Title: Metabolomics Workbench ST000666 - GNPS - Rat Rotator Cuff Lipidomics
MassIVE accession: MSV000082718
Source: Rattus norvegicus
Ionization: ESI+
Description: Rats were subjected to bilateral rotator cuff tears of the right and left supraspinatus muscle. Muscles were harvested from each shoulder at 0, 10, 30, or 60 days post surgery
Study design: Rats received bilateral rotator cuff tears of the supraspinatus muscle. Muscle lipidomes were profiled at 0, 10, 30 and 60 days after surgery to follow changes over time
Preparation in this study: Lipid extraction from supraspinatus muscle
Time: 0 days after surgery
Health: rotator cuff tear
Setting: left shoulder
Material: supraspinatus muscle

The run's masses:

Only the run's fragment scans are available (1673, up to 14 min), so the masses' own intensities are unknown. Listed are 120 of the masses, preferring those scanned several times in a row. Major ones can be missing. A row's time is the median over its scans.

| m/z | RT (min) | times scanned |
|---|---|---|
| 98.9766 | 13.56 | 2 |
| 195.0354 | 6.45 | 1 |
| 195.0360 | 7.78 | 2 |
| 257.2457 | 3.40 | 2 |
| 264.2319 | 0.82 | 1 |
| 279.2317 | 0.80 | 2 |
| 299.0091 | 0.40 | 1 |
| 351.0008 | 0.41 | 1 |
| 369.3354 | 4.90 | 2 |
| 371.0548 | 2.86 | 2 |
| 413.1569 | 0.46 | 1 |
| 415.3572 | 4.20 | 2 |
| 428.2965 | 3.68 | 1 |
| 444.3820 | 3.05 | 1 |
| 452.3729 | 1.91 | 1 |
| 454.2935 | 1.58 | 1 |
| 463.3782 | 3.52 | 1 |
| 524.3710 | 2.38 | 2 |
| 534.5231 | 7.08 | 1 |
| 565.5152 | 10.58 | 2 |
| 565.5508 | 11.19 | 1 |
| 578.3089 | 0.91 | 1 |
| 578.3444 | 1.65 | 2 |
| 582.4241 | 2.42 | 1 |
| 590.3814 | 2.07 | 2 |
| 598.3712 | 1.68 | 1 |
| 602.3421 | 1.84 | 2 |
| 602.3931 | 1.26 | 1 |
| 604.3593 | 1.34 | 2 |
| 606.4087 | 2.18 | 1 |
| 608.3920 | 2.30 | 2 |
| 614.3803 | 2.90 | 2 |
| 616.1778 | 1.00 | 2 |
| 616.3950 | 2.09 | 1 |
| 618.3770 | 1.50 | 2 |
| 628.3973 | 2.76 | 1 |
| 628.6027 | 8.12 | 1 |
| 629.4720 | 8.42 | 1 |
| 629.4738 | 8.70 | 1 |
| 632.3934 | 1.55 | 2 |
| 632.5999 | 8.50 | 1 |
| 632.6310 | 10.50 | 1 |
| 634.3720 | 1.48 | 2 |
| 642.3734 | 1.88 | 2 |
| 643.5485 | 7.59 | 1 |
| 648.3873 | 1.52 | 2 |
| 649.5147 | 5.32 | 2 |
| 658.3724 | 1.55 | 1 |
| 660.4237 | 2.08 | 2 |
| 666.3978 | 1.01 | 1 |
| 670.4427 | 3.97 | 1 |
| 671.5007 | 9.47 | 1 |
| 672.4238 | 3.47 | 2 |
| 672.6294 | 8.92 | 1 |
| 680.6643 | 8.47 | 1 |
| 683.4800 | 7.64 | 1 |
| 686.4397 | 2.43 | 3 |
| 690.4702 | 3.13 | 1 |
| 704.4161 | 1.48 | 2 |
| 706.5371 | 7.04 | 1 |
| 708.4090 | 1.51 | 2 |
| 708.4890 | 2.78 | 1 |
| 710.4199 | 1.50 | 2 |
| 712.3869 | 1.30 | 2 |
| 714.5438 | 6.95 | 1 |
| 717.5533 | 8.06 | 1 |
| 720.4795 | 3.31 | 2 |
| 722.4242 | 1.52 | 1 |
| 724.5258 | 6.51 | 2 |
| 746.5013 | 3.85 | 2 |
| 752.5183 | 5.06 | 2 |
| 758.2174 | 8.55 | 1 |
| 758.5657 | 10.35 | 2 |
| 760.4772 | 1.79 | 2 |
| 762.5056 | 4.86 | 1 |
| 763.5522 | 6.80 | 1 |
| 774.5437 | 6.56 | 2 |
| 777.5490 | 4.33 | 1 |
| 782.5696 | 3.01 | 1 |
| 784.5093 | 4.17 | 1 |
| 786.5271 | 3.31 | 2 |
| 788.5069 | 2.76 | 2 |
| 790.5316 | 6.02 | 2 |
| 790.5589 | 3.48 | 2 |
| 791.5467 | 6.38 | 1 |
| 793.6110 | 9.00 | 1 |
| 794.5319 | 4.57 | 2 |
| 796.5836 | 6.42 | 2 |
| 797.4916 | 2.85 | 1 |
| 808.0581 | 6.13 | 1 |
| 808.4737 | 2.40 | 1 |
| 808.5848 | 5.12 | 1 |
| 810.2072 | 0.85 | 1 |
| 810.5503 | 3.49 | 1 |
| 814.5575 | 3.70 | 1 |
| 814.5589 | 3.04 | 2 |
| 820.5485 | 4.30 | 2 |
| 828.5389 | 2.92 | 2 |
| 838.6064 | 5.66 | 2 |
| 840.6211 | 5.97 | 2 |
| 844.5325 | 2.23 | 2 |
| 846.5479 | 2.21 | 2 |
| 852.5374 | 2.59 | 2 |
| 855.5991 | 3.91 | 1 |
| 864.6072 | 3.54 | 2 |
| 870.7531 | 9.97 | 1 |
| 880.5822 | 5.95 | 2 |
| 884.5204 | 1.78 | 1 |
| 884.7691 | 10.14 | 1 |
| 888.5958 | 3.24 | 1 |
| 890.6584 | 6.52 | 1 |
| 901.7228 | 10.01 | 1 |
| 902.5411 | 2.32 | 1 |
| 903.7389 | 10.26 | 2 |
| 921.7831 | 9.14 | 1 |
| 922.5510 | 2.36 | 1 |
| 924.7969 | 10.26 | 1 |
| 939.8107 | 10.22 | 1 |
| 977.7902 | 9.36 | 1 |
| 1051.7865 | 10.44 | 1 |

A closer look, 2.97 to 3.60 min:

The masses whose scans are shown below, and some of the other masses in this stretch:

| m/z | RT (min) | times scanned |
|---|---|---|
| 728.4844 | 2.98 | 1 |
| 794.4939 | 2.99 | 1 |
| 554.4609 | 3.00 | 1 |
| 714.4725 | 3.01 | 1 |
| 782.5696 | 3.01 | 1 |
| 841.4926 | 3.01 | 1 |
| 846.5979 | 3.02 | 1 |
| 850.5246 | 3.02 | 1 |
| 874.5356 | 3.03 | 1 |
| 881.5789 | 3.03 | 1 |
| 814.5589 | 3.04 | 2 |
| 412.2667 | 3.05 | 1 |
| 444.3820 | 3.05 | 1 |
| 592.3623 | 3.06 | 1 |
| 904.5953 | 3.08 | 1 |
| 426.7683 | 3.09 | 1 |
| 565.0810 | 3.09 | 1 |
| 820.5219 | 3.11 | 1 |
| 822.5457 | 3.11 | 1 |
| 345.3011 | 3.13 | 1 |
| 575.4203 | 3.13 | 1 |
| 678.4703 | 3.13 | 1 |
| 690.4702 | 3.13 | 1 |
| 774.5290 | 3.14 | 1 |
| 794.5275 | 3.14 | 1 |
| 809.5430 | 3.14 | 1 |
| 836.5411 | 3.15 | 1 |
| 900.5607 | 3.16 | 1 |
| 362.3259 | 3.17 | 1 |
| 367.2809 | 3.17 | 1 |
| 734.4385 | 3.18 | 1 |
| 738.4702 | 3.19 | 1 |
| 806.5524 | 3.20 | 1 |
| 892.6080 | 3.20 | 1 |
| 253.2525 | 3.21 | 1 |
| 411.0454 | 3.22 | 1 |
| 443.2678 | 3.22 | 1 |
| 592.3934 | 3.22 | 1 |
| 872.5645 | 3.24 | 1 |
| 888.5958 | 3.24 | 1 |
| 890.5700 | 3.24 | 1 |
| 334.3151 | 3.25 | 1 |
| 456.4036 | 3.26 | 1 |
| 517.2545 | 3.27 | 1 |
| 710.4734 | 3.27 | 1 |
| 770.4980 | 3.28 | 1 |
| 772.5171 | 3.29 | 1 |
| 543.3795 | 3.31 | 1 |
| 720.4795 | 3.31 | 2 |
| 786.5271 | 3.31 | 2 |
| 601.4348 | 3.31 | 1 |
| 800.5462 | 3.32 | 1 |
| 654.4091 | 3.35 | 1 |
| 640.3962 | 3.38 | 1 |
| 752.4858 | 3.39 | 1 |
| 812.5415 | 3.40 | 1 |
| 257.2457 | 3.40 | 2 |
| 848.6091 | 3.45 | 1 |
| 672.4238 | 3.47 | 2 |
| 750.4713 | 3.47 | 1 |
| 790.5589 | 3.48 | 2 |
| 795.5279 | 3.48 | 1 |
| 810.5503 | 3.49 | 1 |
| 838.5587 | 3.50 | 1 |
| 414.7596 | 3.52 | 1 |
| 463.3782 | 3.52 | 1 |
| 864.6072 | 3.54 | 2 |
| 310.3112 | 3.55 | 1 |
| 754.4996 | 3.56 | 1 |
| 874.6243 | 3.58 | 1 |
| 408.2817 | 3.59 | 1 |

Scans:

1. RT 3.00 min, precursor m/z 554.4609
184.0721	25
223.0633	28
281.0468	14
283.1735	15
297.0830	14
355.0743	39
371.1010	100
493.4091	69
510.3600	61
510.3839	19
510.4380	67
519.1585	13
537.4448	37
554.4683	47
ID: Best ion formula, uncertain: C29H64NO8+. A better scan would help confirm this.

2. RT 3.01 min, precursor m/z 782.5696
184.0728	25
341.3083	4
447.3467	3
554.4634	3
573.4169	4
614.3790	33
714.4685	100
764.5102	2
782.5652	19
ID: Best ion formula, uncertain: C44H81NO8P+.

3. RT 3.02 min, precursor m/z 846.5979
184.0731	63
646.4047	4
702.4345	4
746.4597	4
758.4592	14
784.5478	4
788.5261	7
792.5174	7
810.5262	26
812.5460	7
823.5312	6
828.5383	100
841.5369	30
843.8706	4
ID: Best ion formula, uncertain: C49H85NO8P+.

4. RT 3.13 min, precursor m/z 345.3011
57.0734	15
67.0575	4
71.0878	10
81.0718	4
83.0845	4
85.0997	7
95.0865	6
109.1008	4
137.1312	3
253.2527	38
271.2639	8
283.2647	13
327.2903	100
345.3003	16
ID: Tentatively the lipid MG 17:0 (C20H40O4, [M+H]+). Estimated probability 0.62.
Peaks:
95.0865: C7H11+
109.1008: C8H13+
253.2527: C17H33O+
271.2639: C17H35O2+
283.2647: C18H35O2+
327.2903: C20H39O3+
345.3003: C20H41O4+ (precursor)

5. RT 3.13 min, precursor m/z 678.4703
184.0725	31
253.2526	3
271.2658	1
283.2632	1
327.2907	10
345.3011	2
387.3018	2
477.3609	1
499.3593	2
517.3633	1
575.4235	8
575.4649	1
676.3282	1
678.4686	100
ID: Tentatively the lipid PC 27:1;O (C35H68NO9P, [M+H]+). A better scan would help confirm this. Estimated probability 0.61.
Peaks:
253.2526: C17H33O+
327.2907: C20H39O3+
345.3011: C20H41O4+
387.3018: C22H44O3P+
678.4686: C35H69NO9P+ (precursor)

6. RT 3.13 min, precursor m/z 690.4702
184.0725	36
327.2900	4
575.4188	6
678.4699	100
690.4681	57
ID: Tentatively the lipid PS O-30:2 (C36H68NO9P, [M+H]+). Estimated probability 0.59.

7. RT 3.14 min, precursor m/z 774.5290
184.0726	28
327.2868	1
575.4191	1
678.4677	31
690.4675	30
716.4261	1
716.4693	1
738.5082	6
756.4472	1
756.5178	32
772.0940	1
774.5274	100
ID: Mass differences fit H2O to 756.5178, 2 H2O to 738.5082.

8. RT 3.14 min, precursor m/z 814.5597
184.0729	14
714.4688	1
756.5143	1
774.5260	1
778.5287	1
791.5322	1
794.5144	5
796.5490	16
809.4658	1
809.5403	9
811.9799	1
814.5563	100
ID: Tentatively the lipid PC 36:4;O2 (C44H80NO10P, [M+H]+). Estimated probability 0.69.
Peaks:
714.4688: C38H69NO9P+
756.5143: C41H75NO9P+
774.5260: C41H77NO10P+
796.5490: C44H79NO9P+
814.5563: C44H81NO10P+ (precursor)

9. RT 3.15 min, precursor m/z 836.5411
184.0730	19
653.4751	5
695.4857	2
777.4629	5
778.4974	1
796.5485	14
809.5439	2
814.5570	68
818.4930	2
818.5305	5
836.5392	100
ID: Best ion formula, uncertain: C44H80NNaO10P+. This ion alone may not settle the call.

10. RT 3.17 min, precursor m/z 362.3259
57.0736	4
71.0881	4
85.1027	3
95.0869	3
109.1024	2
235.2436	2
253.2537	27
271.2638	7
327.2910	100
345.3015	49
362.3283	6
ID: Likely the lipid MG 17:0 (C20H40O4, [M+NH4]+). Estimated probability 0.83.
Peaks:
253.2537: C17H33O+
271.2638: C17H35O2+
327.2910: C20H39O3+
345.3015: C20H41O4+
362.3283: C20H44NO4+ (precursor)

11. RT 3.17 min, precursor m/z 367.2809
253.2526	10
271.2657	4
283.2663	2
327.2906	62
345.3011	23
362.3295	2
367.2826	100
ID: Comes out with scan 10, and together they fit one molecule, C20H40O4, as [M+NH4]+ there and [M+Na]+ here. So this ion is probably C20H40NaO4+.
Peaks:
253.2526: C17H33O+
327.2906: C20H39O3+
367.2826: C20H40NaO4+ (precursor)

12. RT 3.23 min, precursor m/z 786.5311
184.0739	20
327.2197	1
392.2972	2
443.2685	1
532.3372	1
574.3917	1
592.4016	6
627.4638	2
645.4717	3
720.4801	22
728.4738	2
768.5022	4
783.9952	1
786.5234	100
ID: Tentatively the lipid PC 34:4;O2 (C42H76NO10P, [M+H]+). A better scan would help confirm this. Estimated probability 0.56.
Peaks:
392.2972: C27H38NO+
627.4638: C39H63O6+
720.4801: C37H71NO10P+
786.5234: C42H77NO10P+ (precursor)

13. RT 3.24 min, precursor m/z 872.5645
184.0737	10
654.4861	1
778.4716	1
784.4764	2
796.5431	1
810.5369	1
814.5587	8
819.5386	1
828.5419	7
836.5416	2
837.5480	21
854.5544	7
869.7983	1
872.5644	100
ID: Best ion formula, uncertain: C46H83NO12P+. Estimated probability 0.83.
Peaks:
654.4861: C37H69NO6P+
784.4764: C41H71NO11P+
814.5587: C44H81NO10P+
819.5386: C43H80O12P+
828.5419: C44H79NO11P+
836.5416: C46H79NO10P+
837.5480: C46H80NO10P+•
854.5544: C46H81NO11P+
872.5644: C46H83NO12P+ (precursor)
Possible structures for C46H82NO12P [M+H]+ (probability):
CCC=CCC(O)C=CC1OC(O)CC(O)C1CC=CCCCC(=O)OC(COC(=O)CCCCCCCC=CCCCCCCCC)COP(=O)([O-])OCC[N+](C)(C)C, p=26%
CCCCCCCCC=CCCCCCCCC(=O)OCC(COP(=O)([O-])OCC[N+](C)(C)C)OC(=O)CCCC=CCC1C2CC(OO2)C1C=CC(CCCCC)OO, p=11%
CCCCCC=CCC=CCCCCCCCC(=O)OC(COC(=O)CCCCC(=O)CC1C(O)CC(O)C1C=CC(O)CCCCC)COP(=O)([O-])OCC[N+](C)(C)C, p=9%
CCCCCC=CCC=CCCCCCCCC(=O)OCC(COP(=O)([O-])OCC[N+](C)(C)C)OC(=O)CCCC=CCC1C(O)CC(O)OC1C=CC(O)CCCCC, p=7%
CCCCCC=CCC=CCCCCCCCC(=O)OCC(COP(=O)([O-])OCC[N+](C)(C)C)OC(=O)CCCCC(=O)CC1C(O)CC(O)C1C=CC(O)CCCCC, p=7%
other, p=40%

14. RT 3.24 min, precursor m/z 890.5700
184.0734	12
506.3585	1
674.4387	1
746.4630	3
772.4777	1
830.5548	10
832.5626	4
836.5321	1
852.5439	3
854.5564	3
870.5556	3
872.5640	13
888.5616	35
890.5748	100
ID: Mass differences fit H2O to 872.5640, C2H4O2 to 830.5548.

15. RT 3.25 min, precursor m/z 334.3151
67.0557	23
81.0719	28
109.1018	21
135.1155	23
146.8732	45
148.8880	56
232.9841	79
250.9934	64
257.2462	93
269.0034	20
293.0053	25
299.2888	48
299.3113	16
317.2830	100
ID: Small ions: 109.1018 C8H13+.

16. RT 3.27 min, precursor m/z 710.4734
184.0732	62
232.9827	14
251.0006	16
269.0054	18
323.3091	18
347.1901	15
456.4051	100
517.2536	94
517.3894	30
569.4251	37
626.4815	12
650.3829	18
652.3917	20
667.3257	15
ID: Level 4: C39H69NO8P+.
Peaks:
347.1901: C23H25NO2+•
456.4051: C27H54NO4+
517.3894: C32H53O5+
626.4815: C39H64NO5+

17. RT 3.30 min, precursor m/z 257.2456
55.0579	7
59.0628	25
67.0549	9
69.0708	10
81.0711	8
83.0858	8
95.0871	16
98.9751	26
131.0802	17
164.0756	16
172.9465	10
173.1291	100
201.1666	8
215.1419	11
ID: Unassigned.

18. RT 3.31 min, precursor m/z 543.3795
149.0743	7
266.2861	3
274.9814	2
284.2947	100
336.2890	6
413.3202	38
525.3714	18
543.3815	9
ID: Ion C29H55N2O5S+, likely [M+H]+ of C29H54N2O5S; structure open. Estimated probability 0.85. Class: Fatty Acyls. A better scan would help confirm this.
Peaks:
149.0743: C5H13N2OS+
284.2947: C18H38NO+
336.2890: C21H38NO2+
413.3202: C23H45N2O2S+
525.3714: C29H53N2O4S+
543.3815: C29H55N2O5S+ (precursor)
Possible structures for C29H54N2O5S [M+H]+ (probability):
CCCCCCCCC=CCCCCCCCC(=O)SCCNC(=O)CCNC(=O)C(O)C(C)(C)CO (in silico), p=14%
other, p=86%

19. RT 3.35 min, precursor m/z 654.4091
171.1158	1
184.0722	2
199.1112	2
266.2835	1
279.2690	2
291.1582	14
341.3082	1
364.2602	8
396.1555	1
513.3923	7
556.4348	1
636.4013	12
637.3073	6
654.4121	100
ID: Formula only (level 4): ion C35H61NO8P+; adduct uncertain.
Peaks:
199.1112: C14H15O+
266.2835: C18H36N+
279.2690: C19H35O+
291.1582: C17H23O4+
364.2602: C18H39NO4P+
396.1555: C19H27NO6P+
556.4348: C35H58NO4+
636.4013: C35H59NO7P+
654.4121: C35H61NO8P+ (precursor)

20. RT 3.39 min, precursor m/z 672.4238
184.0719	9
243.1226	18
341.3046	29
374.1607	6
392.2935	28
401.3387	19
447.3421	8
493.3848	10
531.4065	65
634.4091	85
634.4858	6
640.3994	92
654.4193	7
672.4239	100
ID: Mass differences fit CH4O to 640.3994, C2H8NO4P to 531.4065.

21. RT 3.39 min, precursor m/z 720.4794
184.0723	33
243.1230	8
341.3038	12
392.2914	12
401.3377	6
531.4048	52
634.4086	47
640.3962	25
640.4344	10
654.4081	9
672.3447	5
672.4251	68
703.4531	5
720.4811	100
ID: Tentative formulas, best first: C37H71NO10P+ 0.62; C39H66N3O9+ 0.09. Under C37H71NO10P+: assigned ions: 703.4531 C37H68O10P+, 672.4251 C35H63NO9P+, 640.4344 C35H63NO7P+, 640.3962 C34H59NO8P+, 634.4086 C32H61NO9P+, 392.2914 C20H43NO4P+, 341.3038 C21H41O3+, 243.1230 C12H19O5+.

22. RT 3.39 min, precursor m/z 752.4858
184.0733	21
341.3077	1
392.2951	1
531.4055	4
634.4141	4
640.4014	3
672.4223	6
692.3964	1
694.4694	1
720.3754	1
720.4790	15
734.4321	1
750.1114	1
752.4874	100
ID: Tentative formulas, best first: C48H66NO6+ 0.16.

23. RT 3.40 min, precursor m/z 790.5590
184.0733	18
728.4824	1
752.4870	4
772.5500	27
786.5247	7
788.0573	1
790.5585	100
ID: Best ion formula, uncertain: C42H81NO10P+. Estimated probability 0.72. Class: Glycerophospholipids.
Peaks:
728.4824: C39H71NO9P+
772.5500: C42H79NO9P+
790.5585: C42H81NO10P+ (precursor)

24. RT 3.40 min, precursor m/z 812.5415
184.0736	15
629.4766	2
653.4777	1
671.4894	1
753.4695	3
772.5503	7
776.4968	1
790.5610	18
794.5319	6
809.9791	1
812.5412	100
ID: Best ion formula, uncertain: C42H80NNaO10P+. This ion alone may not settle the call. Estimated probability 0.70.
Peaks:
753.4695: C39H71NaO10P+
794.5319: C42H78NNaO9P+
812.5412: C42H80NNaO10P+ (precursor)

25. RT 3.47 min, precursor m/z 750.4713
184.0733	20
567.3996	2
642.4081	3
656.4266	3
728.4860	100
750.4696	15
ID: Best ion formula, uncertain: C39H70NNaO9P+. This ion alone may not settle the call. Much of the strong signal is not assigned to this ion.

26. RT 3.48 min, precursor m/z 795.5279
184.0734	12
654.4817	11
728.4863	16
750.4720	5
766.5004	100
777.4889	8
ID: Best ion formula, uncertain: C43H76N2O9P+. This ion alone may not settle the call. Estimated probability 0.66.
Peaks:
728.4863: C39H71NO9P+
750.4720: C41H69NO9P+
766.5004: C42H73NO9P+

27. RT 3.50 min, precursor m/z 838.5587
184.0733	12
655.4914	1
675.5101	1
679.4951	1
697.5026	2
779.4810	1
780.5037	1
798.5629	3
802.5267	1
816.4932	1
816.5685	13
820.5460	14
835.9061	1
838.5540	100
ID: Likely the lipid PC 38:6;O2 (C46H80NO10P, [M+H]+). Estimated probability 0.71.
Peaks:
675.5101: C41H72O5P+
820.5460: C46H79NO9P+
838.5540: C46H81NO10P+ (precursor)

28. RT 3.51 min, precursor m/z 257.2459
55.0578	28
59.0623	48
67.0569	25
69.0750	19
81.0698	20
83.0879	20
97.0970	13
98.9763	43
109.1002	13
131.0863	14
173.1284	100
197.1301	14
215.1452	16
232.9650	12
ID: Unassigned.

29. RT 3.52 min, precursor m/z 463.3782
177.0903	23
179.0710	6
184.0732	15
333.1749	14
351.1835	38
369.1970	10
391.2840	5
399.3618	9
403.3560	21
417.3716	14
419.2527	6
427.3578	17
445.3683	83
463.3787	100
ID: Ion C29H51O4+, likely [M+H]+ of C29H50O4; structure open. Estimated probability 0.83.
Peaks:
177.0903: C11H13O2+
179.0710: C10H11O3+
391.2840: C24H39O4+
399.3618: C28H47O+
403.3560: C27H47O2+
417.3716: C28H49O2+
427.3578: C29H47O2+
445.3683: C29H49O3+
463.3787: C29H51O4+ (precursor)
Possible structures for C29H50O4 [M+H]+ (probability):
CC1=C(C)C(=O)C2(CCC(C)(O)CCCC(C)CCCC(C)CCCC(C)C)OC2(C)C1=O, p=12%
Alpha-Tocospiro A, CC(=O)C1(O)C(C)=C(C)C(=O)C12CCC(C)(CCCC(C)CCCC(C)CCCC(C)C)O2, p=11%
CC1=C(CCC(C)(O)CCCC(C)CCCC(C)CCCC(C)C)C(=O)C2(C)OC2(C)C1=O, p=11%
CC(=O)C12OC(C)(CCCC(C)CCCC(C)CCCC(C)C)CCC1(O)C(=O)C(C)=C2C, p=5%
CC1=C2CCC(C)(CCCC(C)CCCC(C)CCCC(C)C)OC23OC3(C)C(C)(O)C1=O, p=3%
other, p=58%

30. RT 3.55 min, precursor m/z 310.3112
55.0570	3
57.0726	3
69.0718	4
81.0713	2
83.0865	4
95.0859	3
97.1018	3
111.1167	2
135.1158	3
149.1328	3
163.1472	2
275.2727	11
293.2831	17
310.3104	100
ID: Best ion formula, uncertain: C20H40NO+. Estimated probability 0.80.
Peaks:
83.0865: C6H11+
95.0859: C7H11+
97.1018: C7H13+
111.1167: C8H15+
149.1328: C11H17+
275.2727: C20H35+
293.2831: C20H37O+
310.3104: C20H40NO+ (precursor)

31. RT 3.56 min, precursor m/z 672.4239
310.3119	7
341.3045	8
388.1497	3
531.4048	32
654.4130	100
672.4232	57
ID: Mass differences fit H2O to 654.4130, C2H8NO4P to 531.4048.

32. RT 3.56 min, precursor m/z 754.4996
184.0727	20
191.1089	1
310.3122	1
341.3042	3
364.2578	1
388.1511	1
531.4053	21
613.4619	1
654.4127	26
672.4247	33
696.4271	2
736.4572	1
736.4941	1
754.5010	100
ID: Likely the lipid PS O-35:5 (C41H72NO9P, [M+H]+). Estimated probability 0.71.
Peaks:
341.3042: C21H41O3+
531.4053: C33H55O5+
654.4127: C35H61NO8P+
672.4247: C35H63NO9P+
696.4271: C37H63NO9P+
754.5010: C41H73NO9P+ (precursor)

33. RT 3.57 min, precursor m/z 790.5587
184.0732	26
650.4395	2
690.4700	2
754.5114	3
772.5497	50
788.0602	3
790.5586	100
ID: Best ion formula, uncertain: C42H81NO10P+. Estimated probability 0.90. Class: Glycerophospholipids.
Peaks:
690.4700: C36H69NO9P+
772.5497: C42H79NO9P+
790.5586: C42H81NO10P+ (precursor)

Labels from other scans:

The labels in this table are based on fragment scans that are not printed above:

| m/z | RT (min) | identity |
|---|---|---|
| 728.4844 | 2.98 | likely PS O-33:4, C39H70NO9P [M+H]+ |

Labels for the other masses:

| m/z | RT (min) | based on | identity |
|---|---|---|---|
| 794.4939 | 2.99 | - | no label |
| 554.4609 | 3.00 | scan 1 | tentatively C29H64NO8+ |
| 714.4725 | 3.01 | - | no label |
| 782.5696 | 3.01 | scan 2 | tentatively C44H81NO8P+ |
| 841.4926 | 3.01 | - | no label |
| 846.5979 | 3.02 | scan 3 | tentatively C49H85NO8P+ |
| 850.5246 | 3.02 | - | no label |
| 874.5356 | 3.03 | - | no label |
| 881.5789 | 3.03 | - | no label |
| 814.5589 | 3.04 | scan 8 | tentatively PC 36:4;O2, C44H80NO10P [M+H]+ |
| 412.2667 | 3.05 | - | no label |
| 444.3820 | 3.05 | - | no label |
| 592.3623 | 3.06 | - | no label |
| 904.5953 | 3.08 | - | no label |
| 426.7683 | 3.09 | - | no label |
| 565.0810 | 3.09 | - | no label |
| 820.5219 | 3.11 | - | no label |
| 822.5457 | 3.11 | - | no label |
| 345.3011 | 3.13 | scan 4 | tentatively MG 17:0, C20H40O4 [M+H]+ |
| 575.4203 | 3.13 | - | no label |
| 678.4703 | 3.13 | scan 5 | tentatively PC 27:1;O, C35H68NO9P [M+H]+ |
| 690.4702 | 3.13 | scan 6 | tentatively PS O-30:2, C36H68NO9P [M+H]+ |
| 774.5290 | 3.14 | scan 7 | no label |
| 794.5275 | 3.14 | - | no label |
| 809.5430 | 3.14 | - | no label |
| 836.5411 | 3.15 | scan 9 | tentatively C44H80NNaO10P+ |
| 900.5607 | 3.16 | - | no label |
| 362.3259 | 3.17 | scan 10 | likely MG 17:0, C20H40O4 [M+NH4]+ |
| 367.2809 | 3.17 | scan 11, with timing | probably [M+Na]+ of the molecule that gives 362.3259 (likely MG 17:0) |
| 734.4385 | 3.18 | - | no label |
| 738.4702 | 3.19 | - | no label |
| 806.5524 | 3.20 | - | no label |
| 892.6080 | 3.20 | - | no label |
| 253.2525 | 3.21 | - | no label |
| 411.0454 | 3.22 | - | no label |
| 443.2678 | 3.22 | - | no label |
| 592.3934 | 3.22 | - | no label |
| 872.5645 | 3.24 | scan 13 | tentatively C46H83NO12P+ |
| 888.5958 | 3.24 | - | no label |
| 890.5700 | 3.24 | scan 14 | no label |
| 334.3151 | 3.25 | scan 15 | no label |
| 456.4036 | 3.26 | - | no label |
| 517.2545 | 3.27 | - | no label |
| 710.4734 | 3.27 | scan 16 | C39H69NO8P+ |
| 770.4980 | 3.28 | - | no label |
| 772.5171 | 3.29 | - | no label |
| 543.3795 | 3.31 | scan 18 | probably C29H54N2O5S [M+H]+ |
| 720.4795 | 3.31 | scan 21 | no label |
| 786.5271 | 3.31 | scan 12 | tentatively PC 34:4;O2, C42H76NO10P [M+H]+ |
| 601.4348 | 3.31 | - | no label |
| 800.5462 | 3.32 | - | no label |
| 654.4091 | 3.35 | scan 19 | C35H61NO8P+ |
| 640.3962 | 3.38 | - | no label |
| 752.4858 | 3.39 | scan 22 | no label |
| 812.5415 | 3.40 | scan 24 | tentatively C42H80NNaO10P+ |
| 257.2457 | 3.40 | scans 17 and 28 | no label |
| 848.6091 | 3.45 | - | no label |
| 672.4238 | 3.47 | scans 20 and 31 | no label |
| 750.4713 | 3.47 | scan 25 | tentatively C39H70NNaO9P+ (the spectrum may be mixed) |
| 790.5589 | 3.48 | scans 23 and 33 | tentatively C42H81NO10P+ |
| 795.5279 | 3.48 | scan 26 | tentatively C43H76N2O9P+ |
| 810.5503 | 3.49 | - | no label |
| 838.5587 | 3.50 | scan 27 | likely PC 38:6;O2, C46H80NO10P [M+H]+ |
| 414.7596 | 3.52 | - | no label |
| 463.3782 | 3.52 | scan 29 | probably C29H50O4 [M+H]+ |
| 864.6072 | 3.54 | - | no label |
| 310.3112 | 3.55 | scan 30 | tentatively C20H40NO+ |
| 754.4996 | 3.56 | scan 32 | likely PS O-35:5, C41H72NO9P [M+H]+ |
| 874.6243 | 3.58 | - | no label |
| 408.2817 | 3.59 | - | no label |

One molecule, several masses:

- At 3.17 min, 2 masses probably come from one molecule, likely MG 17:0 (C20H40O4): 362.3259 [M+NH4]+ and 367.2809 [M+Na]+.